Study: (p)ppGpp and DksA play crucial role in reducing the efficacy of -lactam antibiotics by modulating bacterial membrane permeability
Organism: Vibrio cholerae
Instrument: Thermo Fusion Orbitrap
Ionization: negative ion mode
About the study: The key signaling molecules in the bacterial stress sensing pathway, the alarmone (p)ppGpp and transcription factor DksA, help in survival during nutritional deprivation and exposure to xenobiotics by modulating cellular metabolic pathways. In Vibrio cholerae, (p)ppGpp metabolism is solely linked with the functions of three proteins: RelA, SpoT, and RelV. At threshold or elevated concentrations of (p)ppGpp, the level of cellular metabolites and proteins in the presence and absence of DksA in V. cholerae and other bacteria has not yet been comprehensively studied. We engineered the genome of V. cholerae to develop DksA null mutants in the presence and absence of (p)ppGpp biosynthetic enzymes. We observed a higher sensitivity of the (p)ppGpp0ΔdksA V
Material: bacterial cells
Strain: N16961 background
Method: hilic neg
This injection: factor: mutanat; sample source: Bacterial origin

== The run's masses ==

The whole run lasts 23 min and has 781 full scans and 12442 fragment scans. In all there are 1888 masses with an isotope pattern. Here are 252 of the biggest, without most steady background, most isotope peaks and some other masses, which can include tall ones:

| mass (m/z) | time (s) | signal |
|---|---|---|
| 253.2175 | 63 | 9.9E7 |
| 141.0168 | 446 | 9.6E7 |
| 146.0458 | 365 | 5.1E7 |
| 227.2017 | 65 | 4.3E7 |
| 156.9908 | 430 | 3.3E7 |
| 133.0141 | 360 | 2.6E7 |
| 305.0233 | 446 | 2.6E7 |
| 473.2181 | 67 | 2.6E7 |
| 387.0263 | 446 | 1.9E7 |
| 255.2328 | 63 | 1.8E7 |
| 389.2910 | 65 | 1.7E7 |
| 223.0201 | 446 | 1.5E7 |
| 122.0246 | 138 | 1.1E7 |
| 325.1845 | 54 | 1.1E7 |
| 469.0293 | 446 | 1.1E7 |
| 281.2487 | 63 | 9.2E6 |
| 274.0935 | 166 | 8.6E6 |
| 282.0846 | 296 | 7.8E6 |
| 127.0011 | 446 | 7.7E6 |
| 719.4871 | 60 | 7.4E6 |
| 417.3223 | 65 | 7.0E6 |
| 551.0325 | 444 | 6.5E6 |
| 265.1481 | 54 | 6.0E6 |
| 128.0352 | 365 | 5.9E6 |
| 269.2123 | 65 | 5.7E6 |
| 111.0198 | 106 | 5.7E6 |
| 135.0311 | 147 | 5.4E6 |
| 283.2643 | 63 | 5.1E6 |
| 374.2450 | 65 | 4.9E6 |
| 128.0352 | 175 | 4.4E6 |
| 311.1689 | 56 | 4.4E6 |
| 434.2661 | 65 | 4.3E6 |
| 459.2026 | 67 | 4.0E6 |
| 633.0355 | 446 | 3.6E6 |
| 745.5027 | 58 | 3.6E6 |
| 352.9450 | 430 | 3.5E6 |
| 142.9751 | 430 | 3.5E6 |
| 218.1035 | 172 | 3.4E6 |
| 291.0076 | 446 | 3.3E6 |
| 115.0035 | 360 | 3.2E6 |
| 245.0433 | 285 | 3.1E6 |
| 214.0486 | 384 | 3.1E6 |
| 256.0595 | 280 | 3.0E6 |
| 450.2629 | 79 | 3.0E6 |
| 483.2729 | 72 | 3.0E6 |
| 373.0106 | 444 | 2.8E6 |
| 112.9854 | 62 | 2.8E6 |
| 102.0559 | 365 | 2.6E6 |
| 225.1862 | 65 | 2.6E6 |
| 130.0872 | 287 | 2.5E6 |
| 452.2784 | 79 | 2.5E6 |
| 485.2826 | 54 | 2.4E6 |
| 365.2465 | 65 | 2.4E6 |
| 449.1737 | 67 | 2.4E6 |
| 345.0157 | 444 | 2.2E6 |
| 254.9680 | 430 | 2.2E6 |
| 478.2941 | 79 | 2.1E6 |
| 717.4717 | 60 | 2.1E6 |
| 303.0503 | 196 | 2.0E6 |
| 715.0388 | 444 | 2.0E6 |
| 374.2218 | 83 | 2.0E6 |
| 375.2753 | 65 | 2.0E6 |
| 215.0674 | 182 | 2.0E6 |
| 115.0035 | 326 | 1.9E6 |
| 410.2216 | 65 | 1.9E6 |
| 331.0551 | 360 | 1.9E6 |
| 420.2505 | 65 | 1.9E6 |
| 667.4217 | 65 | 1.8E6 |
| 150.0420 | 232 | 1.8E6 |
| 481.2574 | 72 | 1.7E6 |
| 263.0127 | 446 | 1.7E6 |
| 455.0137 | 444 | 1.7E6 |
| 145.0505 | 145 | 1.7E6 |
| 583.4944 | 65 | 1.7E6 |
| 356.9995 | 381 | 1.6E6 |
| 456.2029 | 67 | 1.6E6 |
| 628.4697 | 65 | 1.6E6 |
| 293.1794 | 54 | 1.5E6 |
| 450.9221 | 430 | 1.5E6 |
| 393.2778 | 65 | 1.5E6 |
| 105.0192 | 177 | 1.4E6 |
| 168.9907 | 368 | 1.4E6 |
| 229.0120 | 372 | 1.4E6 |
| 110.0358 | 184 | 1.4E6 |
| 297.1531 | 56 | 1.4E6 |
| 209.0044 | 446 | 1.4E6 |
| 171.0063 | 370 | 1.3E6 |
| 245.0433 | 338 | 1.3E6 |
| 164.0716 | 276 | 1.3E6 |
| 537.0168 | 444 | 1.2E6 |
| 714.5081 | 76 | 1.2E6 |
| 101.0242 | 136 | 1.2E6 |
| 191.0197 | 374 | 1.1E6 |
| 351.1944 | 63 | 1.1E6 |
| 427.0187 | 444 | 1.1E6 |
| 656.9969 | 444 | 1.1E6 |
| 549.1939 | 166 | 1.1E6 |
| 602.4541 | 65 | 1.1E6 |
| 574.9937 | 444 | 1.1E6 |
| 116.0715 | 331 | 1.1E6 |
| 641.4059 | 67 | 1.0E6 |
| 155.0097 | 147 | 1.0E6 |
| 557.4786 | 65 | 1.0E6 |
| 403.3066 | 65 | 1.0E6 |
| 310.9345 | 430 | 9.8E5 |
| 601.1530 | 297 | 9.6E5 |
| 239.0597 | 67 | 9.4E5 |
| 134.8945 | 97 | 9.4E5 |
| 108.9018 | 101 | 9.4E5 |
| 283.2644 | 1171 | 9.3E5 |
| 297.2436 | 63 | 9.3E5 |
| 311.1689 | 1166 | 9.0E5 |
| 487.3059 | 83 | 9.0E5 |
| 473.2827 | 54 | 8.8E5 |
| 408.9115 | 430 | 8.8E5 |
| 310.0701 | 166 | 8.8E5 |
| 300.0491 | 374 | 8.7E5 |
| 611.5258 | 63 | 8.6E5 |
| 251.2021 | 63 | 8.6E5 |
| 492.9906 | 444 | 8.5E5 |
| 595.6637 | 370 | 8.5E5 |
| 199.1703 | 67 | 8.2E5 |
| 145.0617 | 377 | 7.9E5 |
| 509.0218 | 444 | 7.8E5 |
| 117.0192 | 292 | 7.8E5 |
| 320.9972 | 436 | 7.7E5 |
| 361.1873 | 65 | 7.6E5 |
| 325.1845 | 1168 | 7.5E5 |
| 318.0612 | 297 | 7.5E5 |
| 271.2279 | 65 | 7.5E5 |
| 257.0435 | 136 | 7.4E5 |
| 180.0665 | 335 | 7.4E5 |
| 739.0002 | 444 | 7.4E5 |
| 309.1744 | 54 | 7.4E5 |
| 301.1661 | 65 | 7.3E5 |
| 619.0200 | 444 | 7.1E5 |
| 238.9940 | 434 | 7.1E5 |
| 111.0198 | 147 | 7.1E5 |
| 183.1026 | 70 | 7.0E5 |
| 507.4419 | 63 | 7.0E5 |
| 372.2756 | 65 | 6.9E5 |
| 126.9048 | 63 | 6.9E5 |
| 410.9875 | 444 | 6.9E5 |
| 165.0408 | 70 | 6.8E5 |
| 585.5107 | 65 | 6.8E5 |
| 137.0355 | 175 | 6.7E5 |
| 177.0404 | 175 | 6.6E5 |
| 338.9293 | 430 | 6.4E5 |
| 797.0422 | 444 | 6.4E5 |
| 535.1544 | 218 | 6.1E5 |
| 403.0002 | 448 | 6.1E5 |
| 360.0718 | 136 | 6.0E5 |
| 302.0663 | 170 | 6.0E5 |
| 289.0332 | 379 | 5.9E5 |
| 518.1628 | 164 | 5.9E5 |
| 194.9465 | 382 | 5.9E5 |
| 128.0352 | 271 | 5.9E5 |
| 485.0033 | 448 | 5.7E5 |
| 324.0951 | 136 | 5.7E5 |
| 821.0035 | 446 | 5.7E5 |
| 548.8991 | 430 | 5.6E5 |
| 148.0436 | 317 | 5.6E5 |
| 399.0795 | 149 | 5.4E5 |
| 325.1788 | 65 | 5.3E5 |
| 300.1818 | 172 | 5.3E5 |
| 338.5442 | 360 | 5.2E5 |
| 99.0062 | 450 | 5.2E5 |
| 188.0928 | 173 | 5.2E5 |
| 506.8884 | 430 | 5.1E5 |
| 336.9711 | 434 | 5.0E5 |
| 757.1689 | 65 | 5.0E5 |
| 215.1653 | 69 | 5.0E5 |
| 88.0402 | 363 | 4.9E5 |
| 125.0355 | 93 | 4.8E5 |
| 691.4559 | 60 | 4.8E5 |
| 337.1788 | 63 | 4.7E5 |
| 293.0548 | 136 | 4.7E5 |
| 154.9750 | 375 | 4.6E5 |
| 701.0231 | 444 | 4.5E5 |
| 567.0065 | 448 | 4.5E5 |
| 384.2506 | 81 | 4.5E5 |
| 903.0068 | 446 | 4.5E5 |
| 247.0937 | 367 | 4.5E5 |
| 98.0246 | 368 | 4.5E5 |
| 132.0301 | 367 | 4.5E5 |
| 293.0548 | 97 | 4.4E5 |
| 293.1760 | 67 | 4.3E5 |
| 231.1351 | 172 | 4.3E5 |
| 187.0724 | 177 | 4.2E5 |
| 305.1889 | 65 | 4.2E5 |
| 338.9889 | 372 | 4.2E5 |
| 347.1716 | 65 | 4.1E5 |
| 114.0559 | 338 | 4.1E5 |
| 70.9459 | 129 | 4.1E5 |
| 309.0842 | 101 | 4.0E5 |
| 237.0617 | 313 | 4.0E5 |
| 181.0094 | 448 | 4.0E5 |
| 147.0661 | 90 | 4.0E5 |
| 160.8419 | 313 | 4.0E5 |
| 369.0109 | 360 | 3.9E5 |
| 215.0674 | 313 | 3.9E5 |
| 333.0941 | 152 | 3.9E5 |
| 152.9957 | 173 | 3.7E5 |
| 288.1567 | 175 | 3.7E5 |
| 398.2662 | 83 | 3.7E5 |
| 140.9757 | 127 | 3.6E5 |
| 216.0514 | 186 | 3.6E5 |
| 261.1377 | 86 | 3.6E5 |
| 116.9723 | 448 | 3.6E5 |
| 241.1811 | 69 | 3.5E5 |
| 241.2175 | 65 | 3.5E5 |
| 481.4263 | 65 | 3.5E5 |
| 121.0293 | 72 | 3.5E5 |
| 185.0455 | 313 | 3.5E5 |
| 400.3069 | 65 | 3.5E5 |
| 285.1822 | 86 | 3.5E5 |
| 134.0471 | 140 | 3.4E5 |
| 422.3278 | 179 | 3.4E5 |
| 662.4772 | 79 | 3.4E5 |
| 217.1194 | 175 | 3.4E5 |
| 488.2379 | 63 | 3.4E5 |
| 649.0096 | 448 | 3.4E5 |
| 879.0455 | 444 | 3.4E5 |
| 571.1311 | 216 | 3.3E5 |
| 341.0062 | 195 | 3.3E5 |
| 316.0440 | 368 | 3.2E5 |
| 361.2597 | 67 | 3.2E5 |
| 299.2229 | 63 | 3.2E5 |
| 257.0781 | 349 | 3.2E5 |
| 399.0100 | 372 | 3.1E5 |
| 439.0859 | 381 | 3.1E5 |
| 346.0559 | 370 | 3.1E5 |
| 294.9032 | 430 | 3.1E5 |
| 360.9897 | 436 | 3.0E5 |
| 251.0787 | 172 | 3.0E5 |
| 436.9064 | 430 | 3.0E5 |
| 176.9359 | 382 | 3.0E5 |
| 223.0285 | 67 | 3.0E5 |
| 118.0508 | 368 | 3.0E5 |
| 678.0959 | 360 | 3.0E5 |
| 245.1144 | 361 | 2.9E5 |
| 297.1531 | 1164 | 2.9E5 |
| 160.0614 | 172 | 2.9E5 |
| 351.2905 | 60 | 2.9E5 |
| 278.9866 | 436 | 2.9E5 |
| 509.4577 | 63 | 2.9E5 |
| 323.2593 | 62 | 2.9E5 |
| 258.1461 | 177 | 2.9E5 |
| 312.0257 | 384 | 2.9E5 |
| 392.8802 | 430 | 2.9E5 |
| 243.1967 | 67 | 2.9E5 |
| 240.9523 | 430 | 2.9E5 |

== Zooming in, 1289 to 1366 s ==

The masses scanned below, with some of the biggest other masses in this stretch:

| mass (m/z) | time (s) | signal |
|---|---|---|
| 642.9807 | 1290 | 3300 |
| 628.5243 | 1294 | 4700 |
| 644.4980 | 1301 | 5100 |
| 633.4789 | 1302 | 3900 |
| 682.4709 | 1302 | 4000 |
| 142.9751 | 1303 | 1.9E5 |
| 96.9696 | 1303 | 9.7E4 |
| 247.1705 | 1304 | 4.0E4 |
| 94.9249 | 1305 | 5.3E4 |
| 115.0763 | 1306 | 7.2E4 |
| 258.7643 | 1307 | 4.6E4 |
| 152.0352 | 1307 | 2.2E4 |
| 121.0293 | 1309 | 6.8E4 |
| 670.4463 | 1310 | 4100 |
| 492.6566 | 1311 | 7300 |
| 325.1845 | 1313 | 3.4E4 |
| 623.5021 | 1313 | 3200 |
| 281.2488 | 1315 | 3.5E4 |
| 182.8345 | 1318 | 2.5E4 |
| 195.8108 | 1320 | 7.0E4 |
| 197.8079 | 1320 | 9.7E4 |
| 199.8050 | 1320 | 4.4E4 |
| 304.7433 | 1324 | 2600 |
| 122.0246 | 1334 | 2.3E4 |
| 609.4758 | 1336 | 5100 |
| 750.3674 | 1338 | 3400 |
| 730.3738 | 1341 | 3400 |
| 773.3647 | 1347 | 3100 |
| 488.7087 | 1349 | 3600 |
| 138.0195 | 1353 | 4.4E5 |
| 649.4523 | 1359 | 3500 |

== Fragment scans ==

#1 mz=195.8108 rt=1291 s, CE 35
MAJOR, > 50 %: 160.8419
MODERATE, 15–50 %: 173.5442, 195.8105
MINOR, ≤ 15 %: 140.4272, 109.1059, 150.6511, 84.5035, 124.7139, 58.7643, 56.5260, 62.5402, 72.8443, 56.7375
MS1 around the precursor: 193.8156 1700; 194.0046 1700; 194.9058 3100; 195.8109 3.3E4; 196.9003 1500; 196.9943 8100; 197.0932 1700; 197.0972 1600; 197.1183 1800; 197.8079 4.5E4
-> Reads as inorganic or metal-containing ion. This scan alone may not settle the call.

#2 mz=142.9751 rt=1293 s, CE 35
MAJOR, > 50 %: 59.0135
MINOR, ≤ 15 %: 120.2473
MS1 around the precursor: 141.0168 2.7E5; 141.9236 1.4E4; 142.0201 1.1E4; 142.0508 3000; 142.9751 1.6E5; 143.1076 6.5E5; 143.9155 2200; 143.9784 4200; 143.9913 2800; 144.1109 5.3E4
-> Tentative composition C2H4ClO5-. This ion alone may not settle the call. The spectrum may be mixed.

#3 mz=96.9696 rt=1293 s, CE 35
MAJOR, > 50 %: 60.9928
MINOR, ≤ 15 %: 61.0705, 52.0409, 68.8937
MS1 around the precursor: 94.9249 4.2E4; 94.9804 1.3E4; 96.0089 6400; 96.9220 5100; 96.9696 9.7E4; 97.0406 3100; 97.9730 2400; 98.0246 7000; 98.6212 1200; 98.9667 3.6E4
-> Precursor loses HCl to 60.9928. Tentative composition CH2ClO3-. This scan alone may not settle the call.
Candidates, with the chance of each:
  Carbonic acid, O=C(O)O as [M+Cl]-, p=20%
  chloromethanetriol, OC(O)(O)Cl as [M-H]-, p=5%
  not listed, p=75%

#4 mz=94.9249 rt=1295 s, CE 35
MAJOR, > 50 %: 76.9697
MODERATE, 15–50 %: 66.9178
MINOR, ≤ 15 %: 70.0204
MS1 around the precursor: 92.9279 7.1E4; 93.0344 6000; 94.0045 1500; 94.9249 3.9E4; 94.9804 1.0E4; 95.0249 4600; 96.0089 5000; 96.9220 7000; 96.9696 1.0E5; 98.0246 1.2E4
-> Reads as inorganic or metal-containing ion. This scan alone may not settle the call.

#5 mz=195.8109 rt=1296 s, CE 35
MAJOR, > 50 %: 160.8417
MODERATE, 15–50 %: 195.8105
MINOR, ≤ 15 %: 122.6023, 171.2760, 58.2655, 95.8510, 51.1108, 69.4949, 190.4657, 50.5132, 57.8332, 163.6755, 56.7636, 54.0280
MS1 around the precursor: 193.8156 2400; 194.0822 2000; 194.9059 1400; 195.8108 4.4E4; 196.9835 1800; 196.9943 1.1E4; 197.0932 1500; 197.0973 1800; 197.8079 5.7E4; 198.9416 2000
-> Reads as inorganic or metal-containing ion. This scan alone may not settle the call.

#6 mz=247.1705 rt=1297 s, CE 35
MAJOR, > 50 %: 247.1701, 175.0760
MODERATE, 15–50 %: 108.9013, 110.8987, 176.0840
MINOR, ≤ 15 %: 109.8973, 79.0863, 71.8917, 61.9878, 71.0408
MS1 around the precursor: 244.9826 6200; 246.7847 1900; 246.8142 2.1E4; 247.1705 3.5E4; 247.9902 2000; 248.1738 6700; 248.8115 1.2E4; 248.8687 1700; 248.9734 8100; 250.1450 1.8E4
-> Tentative composition C16H23O2-.

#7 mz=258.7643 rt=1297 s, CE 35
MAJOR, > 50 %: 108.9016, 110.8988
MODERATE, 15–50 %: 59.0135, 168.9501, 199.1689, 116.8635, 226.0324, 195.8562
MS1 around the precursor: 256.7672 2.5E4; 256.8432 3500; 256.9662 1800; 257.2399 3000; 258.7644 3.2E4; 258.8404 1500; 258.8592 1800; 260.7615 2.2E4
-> Reads as inorganic or metal-containing ion. This scan alone may not settle the call.

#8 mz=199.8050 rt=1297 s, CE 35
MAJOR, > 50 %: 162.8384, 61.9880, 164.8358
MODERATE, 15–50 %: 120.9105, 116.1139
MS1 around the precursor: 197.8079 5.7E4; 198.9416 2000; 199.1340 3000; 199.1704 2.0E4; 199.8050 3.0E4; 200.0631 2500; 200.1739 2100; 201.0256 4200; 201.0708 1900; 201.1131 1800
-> Reads as inorganic or metal-containing ion.

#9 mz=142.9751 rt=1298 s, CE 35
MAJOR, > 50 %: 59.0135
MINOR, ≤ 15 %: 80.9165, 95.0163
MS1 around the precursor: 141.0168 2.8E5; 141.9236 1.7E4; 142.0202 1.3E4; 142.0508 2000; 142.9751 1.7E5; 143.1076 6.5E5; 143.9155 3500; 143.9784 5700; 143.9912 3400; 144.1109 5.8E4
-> Tentative composition C2H4ClO5-. This ion alone may not settle the call. The spectrum may be mixed.

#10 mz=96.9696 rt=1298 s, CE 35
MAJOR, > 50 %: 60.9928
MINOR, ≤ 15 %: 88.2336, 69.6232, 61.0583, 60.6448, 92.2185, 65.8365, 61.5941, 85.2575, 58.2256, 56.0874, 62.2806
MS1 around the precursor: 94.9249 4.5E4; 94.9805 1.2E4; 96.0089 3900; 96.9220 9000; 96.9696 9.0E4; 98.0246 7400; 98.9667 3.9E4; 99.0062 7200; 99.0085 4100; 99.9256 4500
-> Precursor loses HCl to 60.9928. Tentative composition CH2ClO3-. This scan alone may not settle the call.
Candidates, with the chance of each:
  Carbonic acid, O=C(O)O as [M+Cl]-, p=20%
  chloromethanetriol, OC(O)(O)Cl as [M-H]-, p=6%
  not listed, p=74%

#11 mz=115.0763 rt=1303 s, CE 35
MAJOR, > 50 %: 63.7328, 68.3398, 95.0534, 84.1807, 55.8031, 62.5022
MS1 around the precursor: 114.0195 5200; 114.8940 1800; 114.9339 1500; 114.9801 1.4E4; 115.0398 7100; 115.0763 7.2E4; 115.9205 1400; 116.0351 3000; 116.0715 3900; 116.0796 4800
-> Tentative composition C6H11O2-. This scan alone may not settle the call. Some main peaks are unassigned, so the spectrum may be mixed.

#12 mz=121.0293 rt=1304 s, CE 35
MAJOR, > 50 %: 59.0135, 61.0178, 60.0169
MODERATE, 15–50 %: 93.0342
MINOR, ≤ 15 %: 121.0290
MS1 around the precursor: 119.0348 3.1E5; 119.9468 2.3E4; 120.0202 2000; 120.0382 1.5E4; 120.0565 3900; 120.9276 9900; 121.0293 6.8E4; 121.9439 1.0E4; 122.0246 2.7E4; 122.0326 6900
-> Precursor loses CO to 93.0342. C7H5O2-; most likely C7H6O2 as [M-H]-. No structure assigned.

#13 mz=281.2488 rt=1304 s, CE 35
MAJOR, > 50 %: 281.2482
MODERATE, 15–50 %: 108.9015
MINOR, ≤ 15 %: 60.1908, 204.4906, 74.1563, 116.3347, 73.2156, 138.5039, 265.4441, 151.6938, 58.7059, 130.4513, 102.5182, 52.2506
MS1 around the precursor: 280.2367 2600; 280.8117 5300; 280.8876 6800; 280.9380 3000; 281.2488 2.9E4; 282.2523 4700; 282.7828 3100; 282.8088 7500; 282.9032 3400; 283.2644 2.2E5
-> Tentative composition C18H33O2-. This scan alone may not settle the call. Some main peaks are unassigned, so the spectrum may be mixed.

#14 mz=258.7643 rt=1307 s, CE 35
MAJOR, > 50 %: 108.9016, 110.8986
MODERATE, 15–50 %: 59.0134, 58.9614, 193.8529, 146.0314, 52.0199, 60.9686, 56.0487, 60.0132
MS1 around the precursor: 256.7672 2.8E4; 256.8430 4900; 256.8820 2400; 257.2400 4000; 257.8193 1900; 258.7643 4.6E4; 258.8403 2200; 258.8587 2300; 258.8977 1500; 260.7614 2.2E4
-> Reads as inorganic or metal-containing ion. This scan alone may not settle the call.

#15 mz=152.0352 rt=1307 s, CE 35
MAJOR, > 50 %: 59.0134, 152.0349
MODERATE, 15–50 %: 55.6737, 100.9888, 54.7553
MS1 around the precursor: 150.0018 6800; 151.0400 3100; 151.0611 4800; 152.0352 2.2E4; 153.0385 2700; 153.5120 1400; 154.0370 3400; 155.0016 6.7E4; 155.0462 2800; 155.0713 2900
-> C7H6NO3-; most likely C7H7NO3 as [M-H]-. No structure assigned. This scan alone may not settle the call.
Candidates for C7H7NO3 [M-H]-, with the chance of each:
  4-nitro-m-cresol, Cc1cc(O)ccc1[N+](=O)[O-], p=22%
  6-nitrotricyclo[2.2.1.01,4]heptan-2-one, O=C1CC23CC([N+](=O)[O-])C12C3, p=4%
  not listed, p=74%

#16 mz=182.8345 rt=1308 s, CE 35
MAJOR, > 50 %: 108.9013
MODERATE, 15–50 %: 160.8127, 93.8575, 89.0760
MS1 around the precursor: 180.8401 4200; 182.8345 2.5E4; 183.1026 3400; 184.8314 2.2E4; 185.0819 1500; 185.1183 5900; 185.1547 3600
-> Reads as inorganic or metal-containing ion.

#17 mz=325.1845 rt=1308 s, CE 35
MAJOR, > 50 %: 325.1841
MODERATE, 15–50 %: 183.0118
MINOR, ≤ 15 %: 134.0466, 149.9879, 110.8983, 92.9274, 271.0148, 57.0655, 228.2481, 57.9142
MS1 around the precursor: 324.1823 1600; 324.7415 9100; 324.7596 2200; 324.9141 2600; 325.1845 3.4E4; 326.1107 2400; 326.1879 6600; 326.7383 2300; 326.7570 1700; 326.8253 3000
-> Tentative composition C18H29O3S-. This scan alone may not settle the call.

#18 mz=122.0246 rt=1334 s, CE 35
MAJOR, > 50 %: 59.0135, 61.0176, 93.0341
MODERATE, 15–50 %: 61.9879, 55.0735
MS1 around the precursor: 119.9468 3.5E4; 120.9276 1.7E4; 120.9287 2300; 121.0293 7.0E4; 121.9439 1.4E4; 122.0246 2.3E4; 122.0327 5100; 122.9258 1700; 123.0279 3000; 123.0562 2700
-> Tentative composition C6H4NO2-. This spectrum alone may not be enough to confirm it.

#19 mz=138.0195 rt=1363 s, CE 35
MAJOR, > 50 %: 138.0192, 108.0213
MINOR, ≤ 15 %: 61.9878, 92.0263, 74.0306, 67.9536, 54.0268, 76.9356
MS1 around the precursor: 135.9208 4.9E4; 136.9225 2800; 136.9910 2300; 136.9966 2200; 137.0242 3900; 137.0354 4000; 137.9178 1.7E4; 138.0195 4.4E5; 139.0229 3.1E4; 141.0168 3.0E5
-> Ion formula C6H4NO3-; adduct and structure open.

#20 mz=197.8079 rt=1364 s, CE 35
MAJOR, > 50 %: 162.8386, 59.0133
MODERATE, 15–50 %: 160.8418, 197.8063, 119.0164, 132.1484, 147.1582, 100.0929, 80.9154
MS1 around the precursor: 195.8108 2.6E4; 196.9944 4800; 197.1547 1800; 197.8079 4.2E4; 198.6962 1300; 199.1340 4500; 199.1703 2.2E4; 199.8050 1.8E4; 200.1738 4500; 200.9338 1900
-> Reads as inorganic or metal-containing ion.

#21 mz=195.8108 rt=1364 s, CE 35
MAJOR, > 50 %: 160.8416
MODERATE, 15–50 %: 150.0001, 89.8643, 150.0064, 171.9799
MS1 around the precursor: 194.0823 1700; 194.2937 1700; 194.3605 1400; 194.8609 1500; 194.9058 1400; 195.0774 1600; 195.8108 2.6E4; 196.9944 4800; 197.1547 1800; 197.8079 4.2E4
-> Reads as inorganic or metal-containing ion.

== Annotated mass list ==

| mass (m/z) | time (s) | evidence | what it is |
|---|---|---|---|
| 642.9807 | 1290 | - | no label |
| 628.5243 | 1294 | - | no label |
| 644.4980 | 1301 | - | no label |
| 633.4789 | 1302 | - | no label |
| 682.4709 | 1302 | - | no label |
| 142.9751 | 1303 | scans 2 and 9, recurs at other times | tentatively C2H4ClO5- (the spectrum may be mixed) (perhaps background, or a peak's tail) |
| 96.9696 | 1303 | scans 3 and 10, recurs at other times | tentatively CH2ClO3- (perhaps background, or a peak's tail) |
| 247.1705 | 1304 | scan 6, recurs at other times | tentatively C16H23O2- (perhaps background, or a peak's tail) |
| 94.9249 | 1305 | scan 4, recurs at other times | probably an inorganic or metal-containing ion (perhaps background, or a peak's tail) |
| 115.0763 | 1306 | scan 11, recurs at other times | tentatively C6H11O2- (the spectrum may be mixed) (perhaps background, or a peak's tail) |
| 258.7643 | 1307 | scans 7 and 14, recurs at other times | probably an inorganic or metal-containing ion (perhaps background, or a peak's tail) |
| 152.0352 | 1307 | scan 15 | probably C7H7NO3 [M-H]- |
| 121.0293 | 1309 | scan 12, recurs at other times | probably C7H6O2 [M-H]- (perhaps background, or a peak's tail) |
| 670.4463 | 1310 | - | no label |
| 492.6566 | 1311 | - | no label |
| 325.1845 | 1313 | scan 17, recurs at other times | tentatively C18H29O3S- (perhaps background, or a peak's tail) |
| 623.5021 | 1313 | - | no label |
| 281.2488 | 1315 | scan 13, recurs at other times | tentatively C18H33O2- (the spectrum may be mixed) (perhaps background, or a peak's tail) |
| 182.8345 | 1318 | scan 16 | probably an inorganic or metal-containing ion |
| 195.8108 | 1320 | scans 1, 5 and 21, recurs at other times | probably an inorganic or metal-containing ion (perhaps background, or a peak's tail) |
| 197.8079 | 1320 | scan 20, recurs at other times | probably an inorganic or metal-containing ion (perhaps background, or a peak's tail) |
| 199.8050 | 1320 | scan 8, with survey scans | probably an isotope peak of 197.8079 |
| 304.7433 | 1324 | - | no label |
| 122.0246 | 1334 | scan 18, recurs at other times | tentatively C6H4NO2- (perhaps background, or a peak's tail) |
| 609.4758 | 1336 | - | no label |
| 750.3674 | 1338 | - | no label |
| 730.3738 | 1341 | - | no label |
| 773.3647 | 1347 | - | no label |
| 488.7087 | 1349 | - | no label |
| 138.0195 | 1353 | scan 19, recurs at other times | probably C6H4NO3- (perhaps background, or a peak's tail) |
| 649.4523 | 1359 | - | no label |